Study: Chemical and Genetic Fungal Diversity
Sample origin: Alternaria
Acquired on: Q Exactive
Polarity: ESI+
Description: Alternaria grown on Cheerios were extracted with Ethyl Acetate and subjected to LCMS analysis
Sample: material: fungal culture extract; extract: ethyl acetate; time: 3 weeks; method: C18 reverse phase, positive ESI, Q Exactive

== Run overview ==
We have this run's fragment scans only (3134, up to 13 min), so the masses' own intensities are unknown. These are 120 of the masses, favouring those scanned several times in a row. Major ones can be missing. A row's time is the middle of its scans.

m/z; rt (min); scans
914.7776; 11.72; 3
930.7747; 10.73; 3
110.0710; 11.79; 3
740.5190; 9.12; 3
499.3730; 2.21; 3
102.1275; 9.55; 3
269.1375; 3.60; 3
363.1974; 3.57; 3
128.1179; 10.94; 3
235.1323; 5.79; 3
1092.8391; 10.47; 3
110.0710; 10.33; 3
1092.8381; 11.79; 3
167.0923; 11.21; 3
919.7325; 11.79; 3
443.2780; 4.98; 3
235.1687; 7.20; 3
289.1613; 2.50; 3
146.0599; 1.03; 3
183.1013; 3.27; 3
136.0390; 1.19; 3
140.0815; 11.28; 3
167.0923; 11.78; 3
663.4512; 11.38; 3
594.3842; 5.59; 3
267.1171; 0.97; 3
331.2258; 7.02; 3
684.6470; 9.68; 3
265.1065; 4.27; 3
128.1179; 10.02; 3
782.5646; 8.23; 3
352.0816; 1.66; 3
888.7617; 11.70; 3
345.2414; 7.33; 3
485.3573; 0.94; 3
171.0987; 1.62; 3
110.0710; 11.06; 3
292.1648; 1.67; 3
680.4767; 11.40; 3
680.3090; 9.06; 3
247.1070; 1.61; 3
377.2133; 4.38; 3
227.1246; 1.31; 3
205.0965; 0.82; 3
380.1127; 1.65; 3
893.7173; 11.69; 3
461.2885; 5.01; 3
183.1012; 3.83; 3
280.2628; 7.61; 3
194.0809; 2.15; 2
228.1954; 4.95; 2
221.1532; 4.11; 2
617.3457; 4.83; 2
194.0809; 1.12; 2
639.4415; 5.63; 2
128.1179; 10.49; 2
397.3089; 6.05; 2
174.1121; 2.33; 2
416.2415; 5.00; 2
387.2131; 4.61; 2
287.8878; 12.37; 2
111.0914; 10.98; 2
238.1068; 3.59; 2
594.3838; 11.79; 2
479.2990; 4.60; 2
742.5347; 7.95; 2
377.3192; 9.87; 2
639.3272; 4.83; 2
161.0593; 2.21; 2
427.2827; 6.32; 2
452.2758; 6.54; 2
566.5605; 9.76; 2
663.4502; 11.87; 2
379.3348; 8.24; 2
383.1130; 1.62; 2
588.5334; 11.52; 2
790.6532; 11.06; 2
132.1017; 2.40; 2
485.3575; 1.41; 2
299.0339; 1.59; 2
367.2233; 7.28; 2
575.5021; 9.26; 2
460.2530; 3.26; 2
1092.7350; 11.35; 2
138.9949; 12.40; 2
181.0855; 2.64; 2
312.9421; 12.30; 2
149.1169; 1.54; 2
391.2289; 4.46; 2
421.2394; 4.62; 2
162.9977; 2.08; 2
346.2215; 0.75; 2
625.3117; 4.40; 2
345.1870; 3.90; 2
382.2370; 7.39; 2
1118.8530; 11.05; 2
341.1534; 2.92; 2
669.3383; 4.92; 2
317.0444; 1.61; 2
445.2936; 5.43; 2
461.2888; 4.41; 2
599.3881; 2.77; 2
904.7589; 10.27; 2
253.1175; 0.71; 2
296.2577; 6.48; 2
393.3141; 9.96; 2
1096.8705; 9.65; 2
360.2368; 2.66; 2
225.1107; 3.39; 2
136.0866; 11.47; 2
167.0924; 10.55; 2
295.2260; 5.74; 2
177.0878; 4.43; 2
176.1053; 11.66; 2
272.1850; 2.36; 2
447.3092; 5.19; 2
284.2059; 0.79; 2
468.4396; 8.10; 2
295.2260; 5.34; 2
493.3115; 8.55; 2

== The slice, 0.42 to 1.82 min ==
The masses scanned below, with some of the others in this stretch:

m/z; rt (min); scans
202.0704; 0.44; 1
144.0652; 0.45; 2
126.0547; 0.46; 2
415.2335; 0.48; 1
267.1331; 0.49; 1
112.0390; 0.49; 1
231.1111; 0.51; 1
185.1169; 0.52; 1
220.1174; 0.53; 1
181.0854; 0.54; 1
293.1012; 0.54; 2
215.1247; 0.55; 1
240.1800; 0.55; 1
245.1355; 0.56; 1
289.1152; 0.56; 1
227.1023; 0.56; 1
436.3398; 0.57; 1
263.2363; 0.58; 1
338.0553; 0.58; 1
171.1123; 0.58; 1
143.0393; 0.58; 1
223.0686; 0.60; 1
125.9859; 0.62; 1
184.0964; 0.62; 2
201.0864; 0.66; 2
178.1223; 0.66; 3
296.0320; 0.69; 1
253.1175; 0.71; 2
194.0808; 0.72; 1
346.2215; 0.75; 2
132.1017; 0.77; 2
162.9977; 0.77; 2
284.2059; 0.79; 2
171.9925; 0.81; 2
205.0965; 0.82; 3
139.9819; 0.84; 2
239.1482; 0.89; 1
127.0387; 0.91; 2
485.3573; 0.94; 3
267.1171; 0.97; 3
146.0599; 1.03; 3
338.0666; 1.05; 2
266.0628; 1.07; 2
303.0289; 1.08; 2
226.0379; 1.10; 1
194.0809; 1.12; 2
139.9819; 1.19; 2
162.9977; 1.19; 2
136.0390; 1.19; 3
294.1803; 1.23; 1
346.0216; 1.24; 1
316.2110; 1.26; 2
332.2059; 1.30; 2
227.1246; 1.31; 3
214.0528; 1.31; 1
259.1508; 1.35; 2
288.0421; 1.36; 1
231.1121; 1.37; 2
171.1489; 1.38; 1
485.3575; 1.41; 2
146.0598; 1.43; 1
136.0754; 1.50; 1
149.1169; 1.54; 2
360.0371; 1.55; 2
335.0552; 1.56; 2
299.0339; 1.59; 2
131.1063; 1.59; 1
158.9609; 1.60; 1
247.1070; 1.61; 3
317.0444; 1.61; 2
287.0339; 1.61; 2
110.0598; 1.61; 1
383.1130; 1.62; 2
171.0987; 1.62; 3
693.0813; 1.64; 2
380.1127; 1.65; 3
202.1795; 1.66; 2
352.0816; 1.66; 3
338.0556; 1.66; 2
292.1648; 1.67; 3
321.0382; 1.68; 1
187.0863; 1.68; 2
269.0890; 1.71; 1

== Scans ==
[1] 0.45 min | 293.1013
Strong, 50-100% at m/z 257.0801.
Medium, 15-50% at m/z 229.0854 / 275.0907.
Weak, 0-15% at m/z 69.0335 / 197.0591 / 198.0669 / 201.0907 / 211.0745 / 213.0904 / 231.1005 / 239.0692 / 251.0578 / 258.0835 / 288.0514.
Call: Level 2: Altenuene | C15H16O6 | [M+H]+ | C1=C2c3cc(OC)cc(O)c3C(=O)OC2(C)CC(O)C1O. Belongs to Organoheterocyclic compounds > Benzopyrans.
Peaks:
  69.0335 C4H5O+
  197.0591 C13H9O2+
  201.0907 C13H13O2+
  211.0745 C14H11O2+
  213.0904 C14H13O2+
  229.0854 C14H13O3+
  231.1005 C14H15O3+
  239.0692 C15H11O3+
  257.0801 C15H13O4+
  275.0907 C15H15O5+

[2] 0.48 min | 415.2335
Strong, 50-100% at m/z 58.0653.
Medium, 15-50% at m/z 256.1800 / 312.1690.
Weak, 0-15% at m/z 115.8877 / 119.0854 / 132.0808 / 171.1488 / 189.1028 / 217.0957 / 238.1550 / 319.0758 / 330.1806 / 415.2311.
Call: Formula C22H30N4O4, ion [M+H]+. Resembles Tentoxin (CN1C(=O)C(CC(C)C)NC(=O)C(C)N(C)C(=O)CNC(=O)C1=Cc1ccccc1) but not peak for peak; possibly an isomer. (Carboxylic acids and derivatives).
Peaks:
  58.0653 C3H8N+
  132.0808 C9H10N+
  171.1488 C9H19N2O+
  217.0957 C12H13N2O2+
  238.1550 C12H20N3O2+
  256.1800 C16H22N3+
  312.1690 C18H22N3O2+
  330.1806 C18H24N3O3+
  415.2311 precursor

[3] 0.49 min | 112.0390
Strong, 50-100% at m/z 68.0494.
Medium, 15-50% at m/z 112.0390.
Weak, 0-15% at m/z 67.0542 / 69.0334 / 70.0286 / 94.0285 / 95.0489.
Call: Level 3: related to the [M+H]+ ion of 3-Furoic acid, O=C(O)c1ccoc1, with +HN -O (-0.9840 Da). 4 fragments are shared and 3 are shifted. Ion C5H6NO2+, neutral C5H5NO2. Likely change: O replaced by NH (such as acid to amide). The formula is firmer than the structure.
Peaks:
  68.0494 C4H6N+
  69.0334 C4H5O+
  70.0286 C3H4NO+
  94.0285 C5H4NO+
  112.0390 precursor

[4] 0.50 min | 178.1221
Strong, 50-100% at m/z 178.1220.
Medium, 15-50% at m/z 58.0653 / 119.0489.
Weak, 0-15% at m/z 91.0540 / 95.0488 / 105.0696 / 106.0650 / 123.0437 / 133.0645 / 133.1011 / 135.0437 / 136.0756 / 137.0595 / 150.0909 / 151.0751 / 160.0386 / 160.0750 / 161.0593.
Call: The ion is C11H16NO+. (p = 0.96).
Possible structures for C11H16NO [M]+ (probability):
  0.25 (2-formylphenyl)methyl-trimethylazanium, C[N+](C)(C)Cc1ccccc1C=O
  0.04 trimethyl(phenacyl)azanium, C[N+](C)(C)CC(=O)c1ccccc1
  0.03 (3-formylphenyl)methyl-trimethylazanium, C[N+](C)(C)Cc1cccc(C=O)c1
  0.68 none of these
Peaks:
  58.0653 C3H8N+
  91.0540 C7H7+
  95.0488 C6H7O+
  105.0696 C8H9+
  106.0650 C7H8N+
  119.0489 C8H7O+
  133.0645 C9H9O+
  133.1011 C10H13+
  136.0756 C8H10NO+
  150.0909 C9H12NO+
  178.1220 precursor

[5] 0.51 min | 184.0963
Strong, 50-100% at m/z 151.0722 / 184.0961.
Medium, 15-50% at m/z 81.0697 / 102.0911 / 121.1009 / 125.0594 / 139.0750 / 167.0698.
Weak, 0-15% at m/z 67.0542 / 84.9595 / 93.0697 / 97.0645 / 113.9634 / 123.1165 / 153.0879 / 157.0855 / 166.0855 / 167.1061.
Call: The ion is C9H14NO3+. (p = 0.91).
Peaks:
  67.0542 C5H7+
  81.0697 C6H9+
  93.0697 C7H9+
  97.0645 C6H9O+
  102.0911 C5H12NO+
  125.0594 C7H9O2+
  139.0750 C8H11O2+
  157.0855 C8H13O3+
  166.0855 C9H12NO2+
  167.0698 C9H11O3+
  184.0961 precursor

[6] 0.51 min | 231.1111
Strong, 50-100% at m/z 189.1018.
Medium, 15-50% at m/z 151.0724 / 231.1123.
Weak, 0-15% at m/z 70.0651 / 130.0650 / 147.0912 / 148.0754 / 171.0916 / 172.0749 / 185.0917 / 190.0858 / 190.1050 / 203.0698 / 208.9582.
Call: Ion C13H15N2O2+, likely [M+H]+ of C13H14N2O2; structure open. (p = 0.90).
Peaks:
  130.0650 C9H8N+
  147.0912 C9H11N2+
  148.0754 C9H10NO+
  189.1018 C11H13N2O+
  190.0858 C11H12NO2+
  231.1123 precursor

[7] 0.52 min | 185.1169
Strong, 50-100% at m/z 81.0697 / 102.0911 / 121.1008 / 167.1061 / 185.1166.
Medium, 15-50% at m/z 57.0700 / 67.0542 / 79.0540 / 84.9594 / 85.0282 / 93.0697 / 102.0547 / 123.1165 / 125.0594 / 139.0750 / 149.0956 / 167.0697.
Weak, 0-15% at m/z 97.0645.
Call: Ion C10H17O3+, likely [M+H]+ of C10H16O3; structure open. (p = 0.96).
Peaks:
  57.0700 C4H9+
  67.0542 C5H7+
  79.0540 C6H7+
  81.0697 C6H9+
  85.0282 C4H5O2+
  93.0697 C7H9+
  97.0645 C6H9O+
  121.1008 C9H13+
  123.1165 C9H15+
  125.0594 C7H9O2+
  139.0750 C8H11O2+
  149.0956 C10H13O+
  167.1061 C10H15O2+
  185.1166 precursor

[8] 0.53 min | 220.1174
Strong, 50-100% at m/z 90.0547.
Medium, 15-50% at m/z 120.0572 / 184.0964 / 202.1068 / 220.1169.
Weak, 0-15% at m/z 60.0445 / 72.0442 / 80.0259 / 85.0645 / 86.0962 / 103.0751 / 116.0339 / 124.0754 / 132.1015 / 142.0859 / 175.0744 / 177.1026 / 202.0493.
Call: [M+H]+ of C9H17NO5. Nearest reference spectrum pantothenic acid, CC(C)(CO)C(O)C(=O)NCCC(=O)O; the fit is partial, so an isomer is as likely. Belongs to Organooxygen compounds.
Peaks:
  72.0442 C3H6NO+
  85.0645 C5H9O+
  86.0962 C5H12N+
  90.0547 C3H8NO2+
  103.0751 C5H11O2+
  116.0339 C4H6NO3+
  124.0754 C7H10NO+
  142.0859 C7H12NO2+
  184.0964 C9H14NO3+
  202.1068 C9H16NO4+
  220.1169 precursor

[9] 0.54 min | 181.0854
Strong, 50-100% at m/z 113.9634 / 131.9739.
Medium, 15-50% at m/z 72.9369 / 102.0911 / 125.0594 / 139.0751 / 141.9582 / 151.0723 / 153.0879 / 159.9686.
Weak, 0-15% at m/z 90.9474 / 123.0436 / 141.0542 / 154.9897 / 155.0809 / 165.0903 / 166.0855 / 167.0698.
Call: The ion is C10H13O3+. Some main peaks are unassigned, so the spectrum may be mixed.

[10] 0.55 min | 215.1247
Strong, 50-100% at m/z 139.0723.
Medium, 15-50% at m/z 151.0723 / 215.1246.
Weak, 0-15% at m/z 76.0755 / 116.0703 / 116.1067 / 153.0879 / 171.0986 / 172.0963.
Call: [M+H]+ of C7H14N6O2; best candidate, uncertain: 2-N,4-N-bis(methoxymethyl)-1,3,5-triazine-2,4,6-triamine, COCNc1nc(N)nc(NCOC)n1. (p = 0.67). Likely class: Triazines.
Possible structures for C7H14N6O2 [M+H]+ (probability):
  0.67 2-N,4-N-bis(methoxymethyl)-1,3,5-triazine-2,4,6-triamine, COCNc1nc(N)nc(NCOC)n1
  0.10 2-N,2-N-bis(methoxymethyl)-1,3,5-triazine-2,4,6-triamine, COCN(COC)c1nc(N)nc(N)n1
  0.23 none of these
Peaks:
  76.0755 C3H10NO+
  215.1246 precursor

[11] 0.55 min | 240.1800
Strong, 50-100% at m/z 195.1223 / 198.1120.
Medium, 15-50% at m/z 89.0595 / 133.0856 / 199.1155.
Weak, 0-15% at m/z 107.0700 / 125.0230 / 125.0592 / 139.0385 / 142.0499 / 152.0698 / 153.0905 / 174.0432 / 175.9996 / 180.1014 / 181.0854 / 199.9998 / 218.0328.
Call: Ion C10H26NO5+, likely [M+NH4]+ of C10H22O5; structure open. Some main peaks are unassigned, so the spectrum may be mixed.

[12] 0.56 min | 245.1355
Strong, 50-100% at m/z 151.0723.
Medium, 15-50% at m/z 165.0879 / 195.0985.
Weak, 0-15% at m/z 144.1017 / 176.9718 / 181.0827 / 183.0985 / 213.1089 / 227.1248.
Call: Elutes with scan 11, and together they fit one molecule, C10H22O5, as [M+NH4]+ there and [M+Na]+ here. Going by this scan only: Best ion formula, uncertain: C8H17N6O3+. A better scan would help confirm this. (p = 0.53).
Possible structures for C8H16N6O3 [M+H]+ (probability):
  0.18 COCNc1nc(NCO)nc(NCOC)n1
  0.08 COCN(COC)c1nc(N)nc(NCO)n1
  0.74 none of these
Peaks:
  165.0879 C6H9N6+
  183.0985 C6H11N6O+
  195.0985 C7H11N6O+
  213.1089 C7H13N6O2+

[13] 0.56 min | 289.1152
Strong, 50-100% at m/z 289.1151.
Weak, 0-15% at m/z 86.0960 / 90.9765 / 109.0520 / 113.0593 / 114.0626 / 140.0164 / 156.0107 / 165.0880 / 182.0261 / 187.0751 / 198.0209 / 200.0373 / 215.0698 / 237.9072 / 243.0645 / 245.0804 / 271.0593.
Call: Best ion formula, uncertain: C13H18N2NaO4+. Another ion of the same compound would help confirm this.

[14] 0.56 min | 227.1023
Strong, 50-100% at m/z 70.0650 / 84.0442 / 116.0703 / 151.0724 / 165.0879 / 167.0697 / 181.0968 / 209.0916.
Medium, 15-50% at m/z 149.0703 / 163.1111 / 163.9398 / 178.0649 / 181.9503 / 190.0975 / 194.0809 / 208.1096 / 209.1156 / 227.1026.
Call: Ion C10H15N2O4+, likely [M+H]+ of C10H14N2O4; structure open. (p = 0.88). Likely class: Carboxylic acids and derivatives.
Possible structures for C10H14N2O4 [M+H]+ (probability):
  0.10 PyroGlu-Pro, O=C1CCC(C(=O)N2CCCC2C(=O)O)N1
  0.04 Cyclo(Pro-Glu), O=C(O)CCC1NC(=O)C2CCCN2C1=O
  0.86 none of these
Peaks:
  70.0650 C4H8N+
  84.0442 C4H6NO+
  116.0703 C5H10NO2+
  149.0703 C8H9N2O+
  167.0697 C9H11O3+
  181.0968 C9H13N2O2+
  209.0916 C10H13N2O3+
  227.1026 precursor

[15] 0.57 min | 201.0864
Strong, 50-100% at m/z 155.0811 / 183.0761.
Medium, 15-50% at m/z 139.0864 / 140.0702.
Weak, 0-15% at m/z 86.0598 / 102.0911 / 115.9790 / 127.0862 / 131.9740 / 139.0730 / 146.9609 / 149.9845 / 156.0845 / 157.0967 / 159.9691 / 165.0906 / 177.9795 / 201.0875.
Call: Ion C8H13N2O4+, likely [M+H]+ of C8H12N2O4; structure open. (p = 0.76).
Peaks:
  86.0598 C4H8NO+
  102.0911 C5H12NO+
  127.0862 C6H11N2O+
  139.0864 C7H11N2O+
  140.0702 C7H10NO2+
  155.0811 C7H11N2O2+
  157.0967 C7H13N2O2+
  183.0761 C8H11N2O3+
  201.0875 precursor

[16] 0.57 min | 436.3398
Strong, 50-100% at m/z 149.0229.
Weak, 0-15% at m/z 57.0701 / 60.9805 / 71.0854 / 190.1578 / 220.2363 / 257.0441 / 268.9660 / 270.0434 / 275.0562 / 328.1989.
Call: Ion C26H46NO4+, likely [M+NH4]+ of C26H42O4; structure open. (p = 0.94). Likely class: Benzene and substituted derivatives.
Possible structures for C26H42O4 [M+NH4]+ (probability):
  0.04 Dinonyl phthalate, CCCCCCCCCOC(=O)c1ccccc1C(=O)OCCCCCCCCC
  0.04 Di(2,6-dimethyl-4-heptyl) phthalate, CC(C)CC(CC(C)C)OC(=O)c1ccccc1C(=O)OC(CC(C)C)CC(C)C
  0.03 bis(2-propylhexyl) benzene-1,4-dicarboxylate, CCCCC(CCC)COC(=O)c1ccc(C(=O)OCC(CCC)CCCC)cc1
  0.03 bis(3,5,5-trimethylhexyl) benzene-1,4-dicarboxylate, CC(CCOC(=O)c1ccc(C(=O)OCCC(C)CC(C)(C)C)cc1)CC(C)(C)C
  0.86 none of these
Peaks:
  57.0701 C4H9+
  71.0854 C5H11+
  149.0229 C8H5O3+
  190.1578 C13H20N+

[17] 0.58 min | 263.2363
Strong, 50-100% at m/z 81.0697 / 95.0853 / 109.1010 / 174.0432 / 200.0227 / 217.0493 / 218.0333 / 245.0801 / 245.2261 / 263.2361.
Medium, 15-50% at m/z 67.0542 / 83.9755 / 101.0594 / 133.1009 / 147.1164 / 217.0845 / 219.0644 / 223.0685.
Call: The ion is C18H31O+.

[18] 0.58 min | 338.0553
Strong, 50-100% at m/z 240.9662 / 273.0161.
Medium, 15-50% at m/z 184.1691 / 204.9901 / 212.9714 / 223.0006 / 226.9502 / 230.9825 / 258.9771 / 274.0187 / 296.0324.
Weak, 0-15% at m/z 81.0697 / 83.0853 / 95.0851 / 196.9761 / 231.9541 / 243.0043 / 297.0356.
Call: Likely iron adduct ion: FeC13H18N2O5+. (p = 0.65)

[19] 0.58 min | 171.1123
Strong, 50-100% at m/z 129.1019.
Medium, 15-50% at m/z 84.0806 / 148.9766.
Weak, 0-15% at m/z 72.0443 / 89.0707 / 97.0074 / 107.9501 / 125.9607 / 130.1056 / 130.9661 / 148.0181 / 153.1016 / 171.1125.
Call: Ion C8H15N2O2+, likely [M+H]+ of C8H14N2O2; structure open. (p = 0.81).
Peaks:
  72.0443 C3H6NO+
  84.0806 C5H10N+
  89.0707 C3H9N2O+
  129.1019 C6H13N2O+
  153.1016 C8H13N2O+
  171.1125 precursor

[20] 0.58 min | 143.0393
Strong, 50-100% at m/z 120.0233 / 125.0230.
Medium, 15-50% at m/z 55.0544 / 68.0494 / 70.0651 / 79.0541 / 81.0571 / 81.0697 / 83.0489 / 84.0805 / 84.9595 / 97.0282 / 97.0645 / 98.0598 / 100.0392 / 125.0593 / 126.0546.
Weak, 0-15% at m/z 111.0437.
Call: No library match. No confident formula. Low-mass fragments fit 98.0598 C5H8NO+, 97.0645 C6H9O+, 83.0489 C5H7O+, 81.0697 C6H9+, 79.0541 C6H7+, 70.0651 C4H8N+, 68.0494 C4H6N+.

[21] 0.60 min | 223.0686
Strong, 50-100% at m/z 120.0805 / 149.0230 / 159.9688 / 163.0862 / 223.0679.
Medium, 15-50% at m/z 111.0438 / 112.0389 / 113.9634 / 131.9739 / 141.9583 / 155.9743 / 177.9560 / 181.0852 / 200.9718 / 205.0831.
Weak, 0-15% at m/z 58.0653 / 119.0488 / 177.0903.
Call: Comes out with scan 15, and together they fit one molecule, C8H12N2O4, as [M+H]+ there and [M+Na]+ here. So this ion is probably C8H12N2NaO4+.

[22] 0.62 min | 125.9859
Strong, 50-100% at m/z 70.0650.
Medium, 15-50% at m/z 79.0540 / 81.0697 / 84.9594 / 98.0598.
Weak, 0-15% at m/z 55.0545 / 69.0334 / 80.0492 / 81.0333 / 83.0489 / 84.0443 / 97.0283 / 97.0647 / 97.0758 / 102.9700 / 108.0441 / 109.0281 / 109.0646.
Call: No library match. No confident formula.

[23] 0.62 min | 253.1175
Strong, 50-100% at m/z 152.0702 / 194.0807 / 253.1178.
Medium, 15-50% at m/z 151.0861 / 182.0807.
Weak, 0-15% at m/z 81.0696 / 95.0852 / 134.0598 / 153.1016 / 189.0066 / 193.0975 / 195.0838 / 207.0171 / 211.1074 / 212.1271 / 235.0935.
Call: Ion C12H17N2O4+, likely [M+H]+ of C12H16N2O4; structure open. (p = 0.91).
Possible structures for C12H16N2O4 [M+H]+ (probability):
  0.09 CC(=O)NCc1c(COC(C)=O)cnc(C)c1O (in silico)
  0.04 N-[[3-(acetamidomethoxy)phenoxy]methyl]acetamide, CC(=O)NCOc1cccc(OCNC(C)=O)c1
  0.03 COC(=O)C1(NC(C)=O)CC(C)C(C)=C(C#N)O1
  0.84 none of these
Peaks:
  134.0598 C8H8NO+
  151.0861 C8H11N2O+
  152.0702 C8H10NO2+
  182.0807 C9H12NO3+
  193.0975 C10H13N2O2+
  194.0807 C10H12NO3+
  211.1074 C10H15N2O3+
  253.1178 precursor

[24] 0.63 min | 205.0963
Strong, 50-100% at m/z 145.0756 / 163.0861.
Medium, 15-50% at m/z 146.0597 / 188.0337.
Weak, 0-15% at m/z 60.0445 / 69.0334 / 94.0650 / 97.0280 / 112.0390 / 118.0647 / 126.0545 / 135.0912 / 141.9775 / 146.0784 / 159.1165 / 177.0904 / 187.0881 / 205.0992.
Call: The ion is C11H13N2O2+. (p = 0.99).
Possible structures for C11H12N2O2 [M+H]+ (probability):
  0.13 N-(2-oxo-3,4-dihydro-1H-quinolin-3-yl)acetamide, CC(=O)NC1Cc2ccccc2NC1=O
  0.87 none of these
Peaks:
  60.0445 C2H6NO+
  94.0650 C6H8N+
  112.0390 C5H6NO2+
  118.0647 C8H8N+
  135.0912 C8H11N2+
  145.0756 C9H9N2+
  146.0597 C9H8NO+
  163.0861 C9H11N2O+

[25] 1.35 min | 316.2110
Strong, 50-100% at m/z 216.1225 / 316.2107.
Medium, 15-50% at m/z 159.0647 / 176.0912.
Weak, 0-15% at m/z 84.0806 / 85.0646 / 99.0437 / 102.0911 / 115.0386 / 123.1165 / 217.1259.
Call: [M+H]+ of C16H29NO5; best candidate, uncertain: COC(=O)CCC(=O)OCCN1C(C)(C)CC(O)CC1(C)C. (p = 0.66).
Possible structures for C16H29NO5 [M+H]+ (probability):
  0.66 COC(=O)CCC(=O)OCCN1C(C)(C)CC(O)CC1(C)C
  0.06 C=C(CC(=O)OC)OOCCN1C(C)(C)CC(O)CC1(C)C
  0.03 COC(=O)CCC(=O)OCCN1C(C)(C)CCC(O)C1(C)C
  0.25 none of these
Peaks:
  84.0806 C5H10N+
  85.0646 C5H9O+
  102.0911 C5H12NO+
  115.0386 C5H7O3+
  123.1165 C9H15+
  159.0647 C7H11O4+
  176.0912 C7H14NO4+
  216.1225 C10H18NO4+
  316.2107 precursor

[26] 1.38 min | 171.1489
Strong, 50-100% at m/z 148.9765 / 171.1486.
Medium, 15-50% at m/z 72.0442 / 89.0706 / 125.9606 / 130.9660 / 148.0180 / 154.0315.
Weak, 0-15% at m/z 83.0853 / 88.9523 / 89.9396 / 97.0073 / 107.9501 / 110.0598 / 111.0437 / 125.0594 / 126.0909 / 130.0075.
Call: Best ion formula, uncertain: C9H19N2O+. Some main peaks are unassigned, so the spectrum may be mixed.

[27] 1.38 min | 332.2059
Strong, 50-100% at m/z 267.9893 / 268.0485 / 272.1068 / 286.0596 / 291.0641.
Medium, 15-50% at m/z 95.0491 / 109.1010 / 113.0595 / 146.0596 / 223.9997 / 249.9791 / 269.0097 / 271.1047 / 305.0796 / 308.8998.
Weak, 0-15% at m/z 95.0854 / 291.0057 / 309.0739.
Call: Best ion formula, uncertain: C16H30NO6+. A better scan would help confirm this. Some main peaks are unassigned, so the spectrum may be mixed.

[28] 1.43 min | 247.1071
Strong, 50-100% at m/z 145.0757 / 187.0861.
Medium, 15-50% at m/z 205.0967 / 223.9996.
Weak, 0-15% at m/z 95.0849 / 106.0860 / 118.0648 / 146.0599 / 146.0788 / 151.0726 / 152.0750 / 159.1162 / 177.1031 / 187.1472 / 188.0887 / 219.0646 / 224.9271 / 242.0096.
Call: Ion C13H15N2O3+, likely [M+H]+ of C13H14N2O3; structure open. (p = 0.90).
Peaks:
  95.0849 C7H11+
  118.0648 C8H8N+
  145.0757 C9H9N2+
  146.0599 C9H8NO+
  159.1162 C12H15+
  187.0861 C11H11N2O+
  205.0967 C11H13N2O2+

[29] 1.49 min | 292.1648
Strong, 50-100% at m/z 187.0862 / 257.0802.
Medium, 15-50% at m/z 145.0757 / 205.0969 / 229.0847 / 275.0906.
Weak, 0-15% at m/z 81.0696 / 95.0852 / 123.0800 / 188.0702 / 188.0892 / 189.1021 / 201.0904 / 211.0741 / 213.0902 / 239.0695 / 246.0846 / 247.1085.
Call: Best ion formula, uncertain: C15H22N3O3+. A better scan would help confirm this.

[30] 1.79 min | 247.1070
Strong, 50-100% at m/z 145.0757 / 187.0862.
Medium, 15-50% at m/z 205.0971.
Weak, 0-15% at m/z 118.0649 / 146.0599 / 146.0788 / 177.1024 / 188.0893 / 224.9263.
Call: Ion C13H15N2O3+, likely [M+H]+ of C13H14N2O3; structure open. (p = 0.91).
Peaks:
  118.0649 C8H8N+
  145.0757 C9H9N2+
  146.0599 C9H8NO+
  177.1024 C10H13N2O+
  187.0862 C11H11N2O+
  205.0971 C11H13N2O2+

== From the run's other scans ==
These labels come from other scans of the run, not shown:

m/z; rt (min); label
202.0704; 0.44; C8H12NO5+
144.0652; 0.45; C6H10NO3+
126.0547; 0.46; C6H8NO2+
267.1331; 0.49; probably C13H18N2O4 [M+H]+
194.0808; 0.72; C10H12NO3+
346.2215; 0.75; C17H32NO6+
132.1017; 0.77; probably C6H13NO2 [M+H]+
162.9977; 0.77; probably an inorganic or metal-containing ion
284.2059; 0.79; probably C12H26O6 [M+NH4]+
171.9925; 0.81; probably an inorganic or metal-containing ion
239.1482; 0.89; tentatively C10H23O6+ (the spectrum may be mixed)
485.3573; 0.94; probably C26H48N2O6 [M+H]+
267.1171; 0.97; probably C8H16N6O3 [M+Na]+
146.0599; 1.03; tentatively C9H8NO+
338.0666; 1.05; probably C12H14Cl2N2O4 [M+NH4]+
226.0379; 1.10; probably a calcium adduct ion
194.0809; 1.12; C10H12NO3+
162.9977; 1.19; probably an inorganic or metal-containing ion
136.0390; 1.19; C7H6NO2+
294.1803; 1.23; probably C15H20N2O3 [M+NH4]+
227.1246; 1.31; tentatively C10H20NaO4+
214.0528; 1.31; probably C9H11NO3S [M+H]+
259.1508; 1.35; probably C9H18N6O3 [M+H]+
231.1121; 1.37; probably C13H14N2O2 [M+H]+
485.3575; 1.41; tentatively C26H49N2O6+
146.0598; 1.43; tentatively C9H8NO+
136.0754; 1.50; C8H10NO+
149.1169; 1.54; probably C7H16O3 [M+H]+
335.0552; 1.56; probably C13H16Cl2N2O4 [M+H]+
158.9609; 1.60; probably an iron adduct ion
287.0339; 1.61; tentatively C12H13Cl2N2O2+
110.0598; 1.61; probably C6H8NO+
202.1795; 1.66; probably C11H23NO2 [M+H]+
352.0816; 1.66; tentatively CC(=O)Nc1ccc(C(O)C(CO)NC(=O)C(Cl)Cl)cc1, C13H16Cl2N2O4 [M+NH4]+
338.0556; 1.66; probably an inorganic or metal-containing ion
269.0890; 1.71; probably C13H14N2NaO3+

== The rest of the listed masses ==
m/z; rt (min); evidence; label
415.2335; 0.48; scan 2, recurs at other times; tentatively Tentoxin or an isomer, C22H30N4O4 [M+H]+ (perhaps background, or a peak's tail)
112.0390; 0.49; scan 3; probably C5H5NO2 [M+H]+
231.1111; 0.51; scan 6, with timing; probably [M+H-2H2O]+ of the molecule that gives 267.1331 (C13H18N2O4)
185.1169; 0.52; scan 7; probably C10H16O3 [M+H]+
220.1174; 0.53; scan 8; tentatively pantothenic acid or an isomer, C9H17NO5 [M+H]+
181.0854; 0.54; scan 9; probably C10H13O3+ (the spectrum may be mixed)
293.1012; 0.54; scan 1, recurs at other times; putatively Altenuene, C15H16O6 [M+H]+ (perhaps background, or a peak's tail)
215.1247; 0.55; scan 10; tentatively 2-N,4-N-bis(methoxymethyl)-1,3,5-triazine-2,4,6-triamine, C7H14N6O2 [M+H]+, usually a lab contaminant
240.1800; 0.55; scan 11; probably C10H22O5 [M+NH4]+ (the spectrum may be mixed)
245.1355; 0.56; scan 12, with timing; tentatively C8H17N6O3+, though it may just be [M+Na]+ of the molecule that gives 240.1800 (C10H22O5)
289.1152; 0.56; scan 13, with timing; probably [M+Na]+ of the molecule that gives 267.1331 (C13H18N2O4)
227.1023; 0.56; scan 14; probably C10H14N2O4 [M+H]+
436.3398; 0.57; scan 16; probably C26H42O4 [M+NH4]+
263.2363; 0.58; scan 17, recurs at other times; probably C18H31O+ (perhaps background, or a peak's tail)
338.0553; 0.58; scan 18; probably an iron adduct ion
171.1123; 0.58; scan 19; probably C8H14N2O2 [M+H]+
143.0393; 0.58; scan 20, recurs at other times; unknown (perhaps background, or a peak's tail)
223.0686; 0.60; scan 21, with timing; probably [M+Na]+ of the molecule that gives 201.0864 (C8H12N2O4)
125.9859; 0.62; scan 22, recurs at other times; unknown (perhaps background, or a peak's tail)
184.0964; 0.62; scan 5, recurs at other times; C9H14NO3+ (perhaps background, or a peak's tail)
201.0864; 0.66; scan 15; probably C8H12N2O4 [M+H]+
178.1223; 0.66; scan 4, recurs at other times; C11H16NO+ (perhaps background, or a peak's tail)
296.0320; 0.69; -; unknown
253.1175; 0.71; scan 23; probably C12H16N2O4 [M+H]+
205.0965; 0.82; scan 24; C11H13N2O2+
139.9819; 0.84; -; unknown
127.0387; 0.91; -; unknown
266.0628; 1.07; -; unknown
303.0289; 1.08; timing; probably [M+H-H2O]+ of the molecule that gives 338.0666 (C12H14Cl2N2O4)
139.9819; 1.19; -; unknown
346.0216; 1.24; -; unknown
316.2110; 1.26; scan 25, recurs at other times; tentatively COC(=O)CCC(=O)OCCN1C(C)(C)CC(O)CC1(C)C, C16H29NO5 [M+H]+, usually a lab contaminant (perhaps background, or a peak's tail)
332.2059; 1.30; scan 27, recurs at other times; tentatively C16H30NO6+ (the spectrum may be mixed) (perhaps background, or a peak's tail)
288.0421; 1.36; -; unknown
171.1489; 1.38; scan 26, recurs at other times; tentatively C9H19N2O+ (the spectrum may be mixed) (perhaps background, or a peak's tail)
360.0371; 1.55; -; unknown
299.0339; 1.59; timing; probably [M+H-2H2O]+ of the molecule that gives 352.0816 (tentatively CC(=O)Nc1ccc(C(O)C(CO)NC(=O)C(Cl)Cl)cc1)
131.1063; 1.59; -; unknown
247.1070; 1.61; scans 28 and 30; probably C13H14N2O3 [M+H]+
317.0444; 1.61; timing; probably [M+H-H2O]+ of the molecule that gives 352.0816 (tentatively CC(=O)Nc1ccc(C(O)C(CO)NC(=O)C(Cl)Cl)cc1)
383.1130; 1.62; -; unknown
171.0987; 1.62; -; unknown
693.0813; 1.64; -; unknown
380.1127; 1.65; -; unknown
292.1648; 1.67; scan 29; tentatively C15H22N3O3+
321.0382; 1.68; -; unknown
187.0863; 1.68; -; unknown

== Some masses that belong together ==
- At 0.49 min, 3 masses probably come from one molecule, C13H18N2O4: 267.1331 [M+H]+, 289.1152 [M+Na]+ and 231.1111 [M+H-2H2O]+.
- At 0.66 min, 2 masses probably come from one molecule, C8H12N2O4: 201.0864 [M+H]+ and 223.0686 [M+Na]+.
- At 1.05 min, 2 masses probably come from one molecule, C12H14Cl2N2O4: 338.0666 [M+NH4]+ and 303.0289 [M+H-H2O]+.
- At 1.66 min, 3 masses probably come from one molecule, tentatively CC(=O)Nc1ccc(C(O)C(CO)NC(=O)C(Cl)Cl)cc1 (C13H16Cl2N2O4): 352.0816 [M+NH4]+, 317.0444 [M+H-H2O]+ and 299.0339 [M+H-2H2O]+.